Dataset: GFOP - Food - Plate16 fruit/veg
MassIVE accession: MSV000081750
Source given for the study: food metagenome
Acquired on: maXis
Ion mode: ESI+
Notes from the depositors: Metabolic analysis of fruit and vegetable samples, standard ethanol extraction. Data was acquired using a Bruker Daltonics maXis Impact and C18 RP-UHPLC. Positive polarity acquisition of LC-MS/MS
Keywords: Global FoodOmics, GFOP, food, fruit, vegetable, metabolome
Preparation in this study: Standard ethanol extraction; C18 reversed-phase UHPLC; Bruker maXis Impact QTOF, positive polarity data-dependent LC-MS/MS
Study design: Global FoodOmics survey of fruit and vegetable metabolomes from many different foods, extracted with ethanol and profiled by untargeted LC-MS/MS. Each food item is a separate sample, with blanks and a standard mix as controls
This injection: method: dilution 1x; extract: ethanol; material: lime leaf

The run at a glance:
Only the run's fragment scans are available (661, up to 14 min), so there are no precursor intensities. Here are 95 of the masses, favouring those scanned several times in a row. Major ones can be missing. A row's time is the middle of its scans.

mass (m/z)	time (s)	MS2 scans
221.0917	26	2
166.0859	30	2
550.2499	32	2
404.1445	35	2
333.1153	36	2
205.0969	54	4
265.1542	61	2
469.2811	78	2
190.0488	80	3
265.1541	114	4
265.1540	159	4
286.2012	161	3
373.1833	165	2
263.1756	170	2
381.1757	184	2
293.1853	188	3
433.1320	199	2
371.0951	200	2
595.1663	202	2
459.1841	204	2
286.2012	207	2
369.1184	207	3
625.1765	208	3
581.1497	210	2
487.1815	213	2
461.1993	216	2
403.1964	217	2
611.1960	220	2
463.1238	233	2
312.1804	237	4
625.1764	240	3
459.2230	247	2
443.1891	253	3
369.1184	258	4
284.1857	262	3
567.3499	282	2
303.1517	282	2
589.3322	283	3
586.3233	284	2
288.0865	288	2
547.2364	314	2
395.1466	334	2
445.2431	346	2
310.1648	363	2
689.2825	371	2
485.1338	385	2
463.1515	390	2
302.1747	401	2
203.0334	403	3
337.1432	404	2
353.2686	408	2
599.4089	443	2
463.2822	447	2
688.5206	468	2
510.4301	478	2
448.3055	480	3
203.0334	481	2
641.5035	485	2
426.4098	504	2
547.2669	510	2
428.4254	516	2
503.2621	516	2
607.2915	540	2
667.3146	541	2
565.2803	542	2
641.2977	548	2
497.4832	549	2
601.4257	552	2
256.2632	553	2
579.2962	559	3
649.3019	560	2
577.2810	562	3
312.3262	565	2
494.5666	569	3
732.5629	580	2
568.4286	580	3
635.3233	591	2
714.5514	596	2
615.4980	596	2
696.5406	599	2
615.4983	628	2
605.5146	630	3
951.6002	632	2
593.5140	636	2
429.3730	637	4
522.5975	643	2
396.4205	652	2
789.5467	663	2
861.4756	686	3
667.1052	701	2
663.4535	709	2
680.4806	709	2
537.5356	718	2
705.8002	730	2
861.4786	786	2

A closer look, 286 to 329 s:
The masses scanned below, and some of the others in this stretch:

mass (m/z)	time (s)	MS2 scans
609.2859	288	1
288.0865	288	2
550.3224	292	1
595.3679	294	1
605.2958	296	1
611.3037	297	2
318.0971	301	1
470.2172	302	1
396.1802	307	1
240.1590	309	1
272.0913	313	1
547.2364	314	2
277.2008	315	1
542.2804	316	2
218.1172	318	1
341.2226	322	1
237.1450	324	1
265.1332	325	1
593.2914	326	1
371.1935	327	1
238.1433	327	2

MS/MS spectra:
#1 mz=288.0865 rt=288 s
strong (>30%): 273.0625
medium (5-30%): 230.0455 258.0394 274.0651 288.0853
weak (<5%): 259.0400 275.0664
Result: Ion C15H14NO5+, likely [M+H]+ of C15H13NO5; structure open.
Fragment ions:
230.0455: C12H8NO4+ (loss of C3H6O)
258.0394: C13H8NO5+ (loss of C2H6)
273.0625: C14H11NO5+•
288.0853: C15H14NO5+ precursor

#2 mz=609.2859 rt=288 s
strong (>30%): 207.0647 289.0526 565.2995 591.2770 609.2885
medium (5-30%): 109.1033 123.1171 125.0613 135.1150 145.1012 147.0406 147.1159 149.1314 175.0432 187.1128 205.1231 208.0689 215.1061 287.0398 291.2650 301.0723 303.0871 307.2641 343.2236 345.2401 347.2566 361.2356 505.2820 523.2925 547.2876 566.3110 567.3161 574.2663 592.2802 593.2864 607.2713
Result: Best ion formula, uncertain: C29H46NaO12+.
Fragment ions:
123.1171: C9H15+
145.1012: C11H13+
147.0406: C7H8NaO2+
147.1159: C11H15+
149.1314: C11H17+
205.1231: C13H17O2+
207.0647: C11H11O4+
215.1061: C14H15O2+
287.0398: C11H11O9+
289.0526: C9H14NaO9+
291.2650: C18H36NaO+
303.0871: C16H15O6+
307.2641: C20H35O2+
343.2236: C20H32NaO3+
523.2925: C28H43O9+ (loss of CH3NaO3)
547.2876: C28H44NaO9+ (loss of CH2O3)
565.2995: C28H46NaO10+ (loss of CO2)
591.2770: C29H44NaO11+ (loss of H2O)
609.2885: C29H46NaO12+ precursor

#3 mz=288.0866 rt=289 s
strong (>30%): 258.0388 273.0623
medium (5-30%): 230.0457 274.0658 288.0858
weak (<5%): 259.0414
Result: Ion C15H14NO5+, likely [M+H]+ of C15H13NO5; structure open.
Fragment ions:
230.0457: C12H8NO4+ (loss of C3H6O)
258.0388: C13H8NO5+ (loss of C2H6)
273.0623: C14H11NO5+•
288.0858: C15H14NO5+ precursor

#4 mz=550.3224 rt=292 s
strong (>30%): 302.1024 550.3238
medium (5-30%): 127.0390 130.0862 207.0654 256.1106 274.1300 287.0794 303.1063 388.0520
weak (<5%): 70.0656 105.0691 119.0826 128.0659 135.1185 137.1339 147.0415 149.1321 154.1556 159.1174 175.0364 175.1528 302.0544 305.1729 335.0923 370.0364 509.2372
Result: Best ion formula, uncertain: C27H44N5O7+. This ion alone may not settle the call.
Fragment ions:
127.0390: C6H7O3+
130.0862: C6H12NO2+
159.1174: C12H15+
256.1106: C19H14N+
274.1300: C13H16N5O2+
550.3238: C27H44N5O7+ precursor

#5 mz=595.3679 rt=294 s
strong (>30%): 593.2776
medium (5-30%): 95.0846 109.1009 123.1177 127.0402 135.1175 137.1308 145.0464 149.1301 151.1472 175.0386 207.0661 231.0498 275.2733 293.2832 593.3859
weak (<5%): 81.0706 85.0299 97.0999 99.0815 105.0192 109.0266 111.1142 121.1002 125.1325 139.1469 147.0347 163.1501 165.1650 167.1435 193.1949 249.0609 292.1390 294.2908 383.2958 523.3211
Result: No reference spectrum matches. Formula: undetermined. Low-mass fragments fit 151.1472 C11H19+, 135.1175 C10H15+, 109.1009 C8H13+, 95.0846 C7H11+.

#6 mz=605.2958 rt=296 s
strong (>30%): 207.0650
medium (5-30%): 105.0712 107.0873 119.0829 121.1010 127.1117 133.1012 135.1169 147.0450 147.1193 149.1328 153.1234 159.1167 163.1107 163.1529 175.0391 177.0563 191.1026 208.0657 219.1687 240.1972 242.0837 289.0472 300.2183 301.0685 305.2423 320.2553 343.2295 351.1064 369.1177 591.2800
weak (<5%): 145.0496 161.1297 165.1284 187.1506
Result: Best ion formula, uncertain: C32H45O11+.
Fragment ions:
121.1010: C9H13+
127.1117: C8H15O+
133.1012: C10H13+
135.1169: C10H15+
145.0496: C6H9O4+
149.1328: C11H17+
159.1167: C12H15+
163.1107: C11H15O+
175.0391: C10H7O3+
207.0650: C11H11O4+
301.0685: C16H13O6+
351.1064: C17H19O8+
369.1177: C17H21O9+
591.2800: C31H43O11+ (loss of CH2)

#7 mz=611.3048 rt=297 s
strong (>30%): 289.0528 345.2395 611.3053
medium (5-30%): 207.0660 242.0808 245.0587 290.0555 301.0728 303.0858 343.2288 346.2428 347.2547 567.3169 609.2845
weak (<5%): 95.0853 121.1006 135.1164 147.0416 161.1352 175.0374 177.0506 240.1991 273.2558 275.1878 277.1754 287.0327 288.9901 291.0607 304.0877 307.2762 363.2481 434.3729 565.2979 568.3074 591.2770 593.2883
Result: Best ion formula, uncertain: C29H48NaO12+. Likely class: Prenol lipids.
Fragment ions:
121.1006: C9H13+
207.0660: C11H11O4+
245.0587: C17H9O2+
289.0528: C9H14NaO9+
303.0858: C16H15O6+
345.2395: C20H34NaO3+
347.2547: C20H36NaO3+
363.2481: C20H36NaO4+
611.3053: C29H48NaO12+ precursor

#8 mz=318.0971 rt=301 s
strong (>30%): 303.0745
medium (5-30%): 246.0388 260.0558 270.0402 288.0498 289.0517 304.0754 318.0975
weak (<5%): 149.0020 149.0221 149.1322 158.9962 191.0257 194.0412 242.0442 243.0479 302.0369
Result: Ion C16H16NO6+, likely [M+H]+ of C16H15NO6; structure open.
Fragment ions:
246.0388: C12H8NO5+ (loss of C4H8O)
260.0558: C13H10NO5+ (loss of C3H6O)
270.0402: C14H8NO5+
288.0498: C14H10NO6+ (loss of C2H6)
303.0745: C15H13NO6+•
318.0975: C16H16NO6+ precursor

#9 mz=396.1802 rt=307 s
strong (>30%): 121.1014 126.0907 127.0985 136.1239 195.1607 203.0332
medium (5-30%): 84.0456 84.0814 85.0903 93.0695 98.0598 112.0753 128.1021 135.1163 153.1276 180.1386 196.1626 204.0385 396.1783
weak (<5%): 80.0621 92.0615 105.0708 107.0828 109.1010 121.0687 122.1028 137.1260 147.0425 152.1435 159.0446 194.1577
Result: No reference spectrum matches. Tentative formulas, best first: C23H26NO5+, score 0.83. Top candidate: [M+H]+ of C23H25NO5. If C23H26NO5+: fragment formulas: 203.0332 C11H7O4+, 180.1386 C11H18NO+, 153.1276 C10H17O+, 135.1163 C10H15+, 126.0907 C7H12NO+, 121.1014 C9H13+, 112.0753 C6H10NO+, 98.0598 C5H8NO+, 93.0695 C7H9+, 84.0814 C5H10N+.

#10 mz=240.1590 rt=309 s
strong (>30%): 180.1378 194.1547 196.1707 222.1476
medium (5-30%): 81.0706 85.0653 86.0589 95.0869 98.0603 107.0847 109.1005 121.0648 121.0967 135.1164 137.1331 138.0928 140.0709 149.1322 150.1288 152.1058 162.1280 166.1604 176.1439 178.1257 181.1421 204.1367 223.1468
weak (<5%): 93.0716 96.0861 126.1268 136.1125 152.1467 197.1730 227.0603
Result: Ion C13H22NO3+, likely [M+H]+ of C13H21NO3; structure open.
Fragment ions:
81.0706: C6H9+ (loss of C7H13NO3)
85.0653: C5H9O+ (loss of C8H13NO2)
86.0589: C4H8NO+ (loss of C9H14O2)
98.0603: C5H8NO+ (loss of C8H14O2)
107.0847: C8H11+ (loss of C5H11NO3)
109.1005: C8H13+ (loss of C5H9NO3)
121.0648: C8H9O+ (loss of C5H13NO2)
126.1268: C8H16N+ (loss of C5H6O3)
135.1164: C10H15+ (loss of C3H7NO3)
136.1125: C9H14N+ (loss of C4H8O3)
137.1331: C10H17+ (loss of C3H5NO3)
140.0709: C7H10NO2+ (loss of C6H12O)
149.1322: C11H17+ (loss of C2H5NO3)
152.1058: C9H14NO+ (loss of C4H8O2)
162.1280: C11H16N+ (loss of C2H6O3)
176.1439: C12H18N+ (loss of CH2O2 + H2O)
180.1378: C11H18NO+ (loss of C2H4O2)
194.1547: C12H20NO+ (loss of CH2O2)
204.1367: C13H18NO+ (loss of 2 H2O)
222.1476: C13H20NO2+ (loss of H2O)

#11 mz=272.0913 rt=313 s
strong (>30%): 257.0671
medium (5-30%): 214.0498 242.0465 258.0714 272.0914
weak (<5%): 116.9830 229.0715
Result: Ion C15H14NO4+, likely [M+H]+ of C15H13NO4; structure open.
Fragment ions:
214.0498: C12H8NO3+ (loss of C3H6O)
257.0671: C14H11NO4+•
272.0914: C15H14NO4+ precursor

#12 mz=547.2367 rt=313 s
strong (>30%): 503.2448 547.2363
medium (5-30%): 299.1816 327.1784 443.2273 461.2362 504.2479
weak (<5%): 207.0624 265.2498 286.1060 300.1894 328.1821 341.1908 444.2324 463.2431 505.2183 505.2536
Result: Best ion formula, uncertain: C23H40NaO13+.
Fragment ions:
299.1816: C14H28NaO5+
341.1908: C16H30NaO6+
443.2273: C22H35O9+
503.2448: C22H40NaO11+ (loss of CO2)
547.2363: C23H40NaO13+ precursor

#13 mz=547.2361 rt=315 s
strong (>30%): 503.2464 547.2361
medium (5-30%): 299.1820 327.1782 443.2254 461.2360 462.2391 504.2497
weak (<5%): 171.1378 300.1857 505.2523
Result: Best ion formula, uncertain: C23H40NaO13+.
Fragment ions:
299.1820: C14H28NaO5+
461.2360: C20H38NaO10+ (loss of C3H2O3)
503.2464: C22H40NaO11+ (loss of CO2)
547.2361: C23H40NaO13+ precursor

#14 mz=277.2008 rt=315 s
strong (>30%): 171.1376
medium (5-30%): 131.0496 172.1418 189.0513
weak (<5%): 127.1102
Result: Ion C14H29O5+, likely [M+H]+ of C14H28O5; structure open.
Fragment ions:
171.1376: C10H19O2+ (loss of C4H10O3)
Possible structures for C14H28O5 [M+H]+ (probability):
2-[2-(2-hydroxyethoxy)ethoxy]ethyl octanoate, CCCCCCCC(=O)OCCOCCOCCO (38%)
2-[2-(2-hydroxyethoxy)ethoxy]ethyl 6-methylheptanoate, CC(C)CCCCC(=O)OCCOCCOCCO (9%)
2-[2-(2-hydroxyethoxy)ethoxy]ethyl 2-ethylhexanoate, CCCCC(CC)C(=O)OCCOCCOCCO (6%)
not listed (47%)

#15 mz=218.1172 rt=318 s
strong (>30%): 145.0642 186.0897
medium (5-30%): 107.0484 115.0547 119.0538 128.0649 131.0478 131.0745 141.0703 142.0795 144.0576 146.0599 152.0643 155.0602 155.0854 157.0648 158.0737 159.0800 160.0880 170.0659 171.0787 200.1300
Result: Best ion formula, uncertain: C13H16NO2+. The call may need more than this one scan.
Fragment ions:
107.0484: C7H7O+ (loss of C6H9NO)
115.0547: C9H7+ (loss of C4H9NO2)
141.0703: C11H9+ (loss of C2H7NO2)
145.0642: C10H9O+ (loss of C3H7NO)
146.0599: C9H8NO+ (loss of C4H8O)
155.0854: C12H11+ (loss of CH5NO2)
157.0648: C11H9O+ (loss of C2H7NO)
159.0800: C11H11O+ (loss of C2H5NO)

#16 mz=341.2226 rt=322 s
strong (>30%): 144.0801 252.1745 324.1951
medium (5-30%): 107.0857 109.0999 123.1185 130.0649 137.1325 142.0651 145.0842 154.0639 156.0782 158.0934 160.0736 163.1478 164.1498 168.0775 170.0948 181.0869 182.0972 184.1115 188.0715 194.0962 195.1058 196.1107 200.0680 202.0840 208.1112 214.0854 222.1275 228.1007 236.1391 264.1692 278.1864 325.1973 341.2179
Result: Best ion formula, uncertain: C21H29N2O2+.
Fragment ions:
107.0857: C8H11+
130.0649: C9H8N+
137.1325: C10H17+
142.0651: C10H8N+ (loss of C11H21NO2)
144.0801: C10H10N+ (loss of C11H19NO2)
154.0639: C11H8N+ (loss of C10H21NO2)
163.1478: C12H19+ (loss of C9H10N2O2)
182.0972: C13H12N+ (loss of C8H17NO2)
184.1115: C13H14N+ (loss of C8H15NO2)
194.0962: C14H12N+ (loss of C7H17NO2)
196.1107: C14H14N+ (loss of C7H15NO2)
208.1112: C15H14N+ (loss of C6H15NO2)
214.0854: C13H12NO2+ (loss of C8H17N)
222.1275: C16H16N+ (loss of C5H13NO2)
228.1007: C14H14NO2+ (loss of C7H15N)
252.1745: C18H22N+ (loss of C3H7NO2)
324.1951: C21H26NO2+ (loss of NH3)
341.2179: C21H29N2O2+ precursor
Possible structures for C21H28N2O2 [M+H]+ (probability):
3-geranyl-2,3-dihydro-2,N(alpha)-cyclo-tryptophan, CC(C)=CCCC(C)=CCC12CC(C(=O)O)NC1Nc1ccccc12 (34%)
CC(C)=CCCC(C)=CCc1cccc2[nH]cc(CC(N)C(=O)O)c12 (8%)
CC(C)=CCCC(C)=CCc1cccc2c(CC(N)C(=O)O)c[nH]c12 (4%)
CC(C)=CCCC(C)=CCc1[nH]c2ccccc2c1CC(N)C(=O)O (3%)
not listed (51%)

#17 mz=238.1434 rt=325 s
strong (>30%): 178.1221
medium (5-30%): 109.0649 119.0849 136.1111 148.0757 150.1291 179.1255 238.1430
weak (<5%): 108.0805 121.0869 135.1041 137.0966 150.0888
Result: Ion C13H20NO3+, likely [M+H]+ of C13H19NO3; structure open.
Fragment ions:
108.0805: C7H10N+ (loss of C6H10O3)
109.0649: C7H9O+ (loss of C6H11NO2)
119.0849: C9H11+ (loss of C4H9NO3)
136.1111: C9H14N+ (loss of C4H6O3)
137.0966: C9H13O+ (loss of C4H7NO2)
148.0757: C9H10NO+ (loss of C4H10O2)
178.1221: C11H16NO+ (loss of C2H4O2)
238.1430: C13H20NO3+ precursor

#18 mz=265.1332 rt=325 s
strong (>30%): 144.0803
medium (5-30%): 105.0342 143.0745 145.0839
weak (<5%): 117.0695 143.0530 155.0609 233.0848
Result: Likely N-[2-(1H-indol-3-yl)ethyl]benzamide, O=C(NCCc1c[nH]c2ccccc12)c1ccccc1 (C17H16N2O, [M+H]+). Likely class: Indoles and derivatives.
Fragment ions:
105.0342: C7H5O+ benzoyl
144.0803: C10H10N+ (loss of C7H7NO)
155.0609: C10H7N2+ (loss of C7H10O)
Possible structures for C17H16N2O [M+H]+ (probability):
N-[2-(1H-indol-3-yl)ethyl]benzamide, O=C(NCCc1c[nH]c2ccccc12)c1ccccc1 (73%)
not listed (27%)

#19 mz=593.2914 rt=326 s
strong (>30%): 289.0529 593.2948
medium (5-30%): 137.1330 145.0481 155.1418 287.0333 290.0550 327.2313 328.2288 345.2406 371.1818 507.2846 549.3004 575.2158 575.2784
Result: Ion C29H46NaO11+, likely [M+Na]+ of C29H46O11; structure open. Likely class: Prenol lipids.
Fragment ions:
137.1330: C10H17+
155.1418: C10H19O+
289.0529: C9H14NaO9+
327.2313: C22H31O2+
371.1818: C20H28NaO5+
549.3004: C28H46NaO9+ (loss of CO2)
575.2784: C29H44NaO10+ (loss of H2O)
593.2948: C29H46NaO11+ precursor

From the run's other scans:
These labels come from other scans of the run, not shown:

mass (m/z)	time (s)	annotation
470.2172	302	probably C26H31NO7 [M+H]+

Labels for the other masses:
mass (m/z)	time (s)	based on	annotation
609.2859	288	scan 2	tentatively C29H46NaO12+
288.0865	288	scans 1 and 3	probably C15H13NO5 [M+H]+
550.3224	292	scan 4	tentatively C27H44N5O7+
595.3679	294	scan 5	not assigned
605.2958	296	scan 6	tentatively C32H45O11+
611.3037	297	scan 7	tentatively C29H48NaO12+
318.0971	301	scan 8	probably C16H15NO6 [M+H]+
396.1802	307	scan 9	not assigned
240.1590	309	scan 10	probably C13H21NO3 [M+H]+
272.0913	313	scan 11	probably C15H13NO4 [M+H]+
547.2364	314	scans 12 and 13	tentatively C23H40NaO13+
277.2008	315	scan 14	probably C14H28O5 [M+H]+
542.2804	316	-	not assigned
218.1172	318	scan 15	tentatively C13H16NO2+
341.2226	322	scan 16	tentatively C21H29N2O2+
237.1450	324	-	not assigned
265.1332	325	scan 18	likely N-[2-(1H-indol-3-yl)ethyl]benzamide, C17H16N2O [M+H]+
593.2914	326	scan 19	probably C29H46O11 [M+Na]+
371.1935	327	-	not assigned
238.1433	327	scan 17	probably C13H19NO3 [M+H]+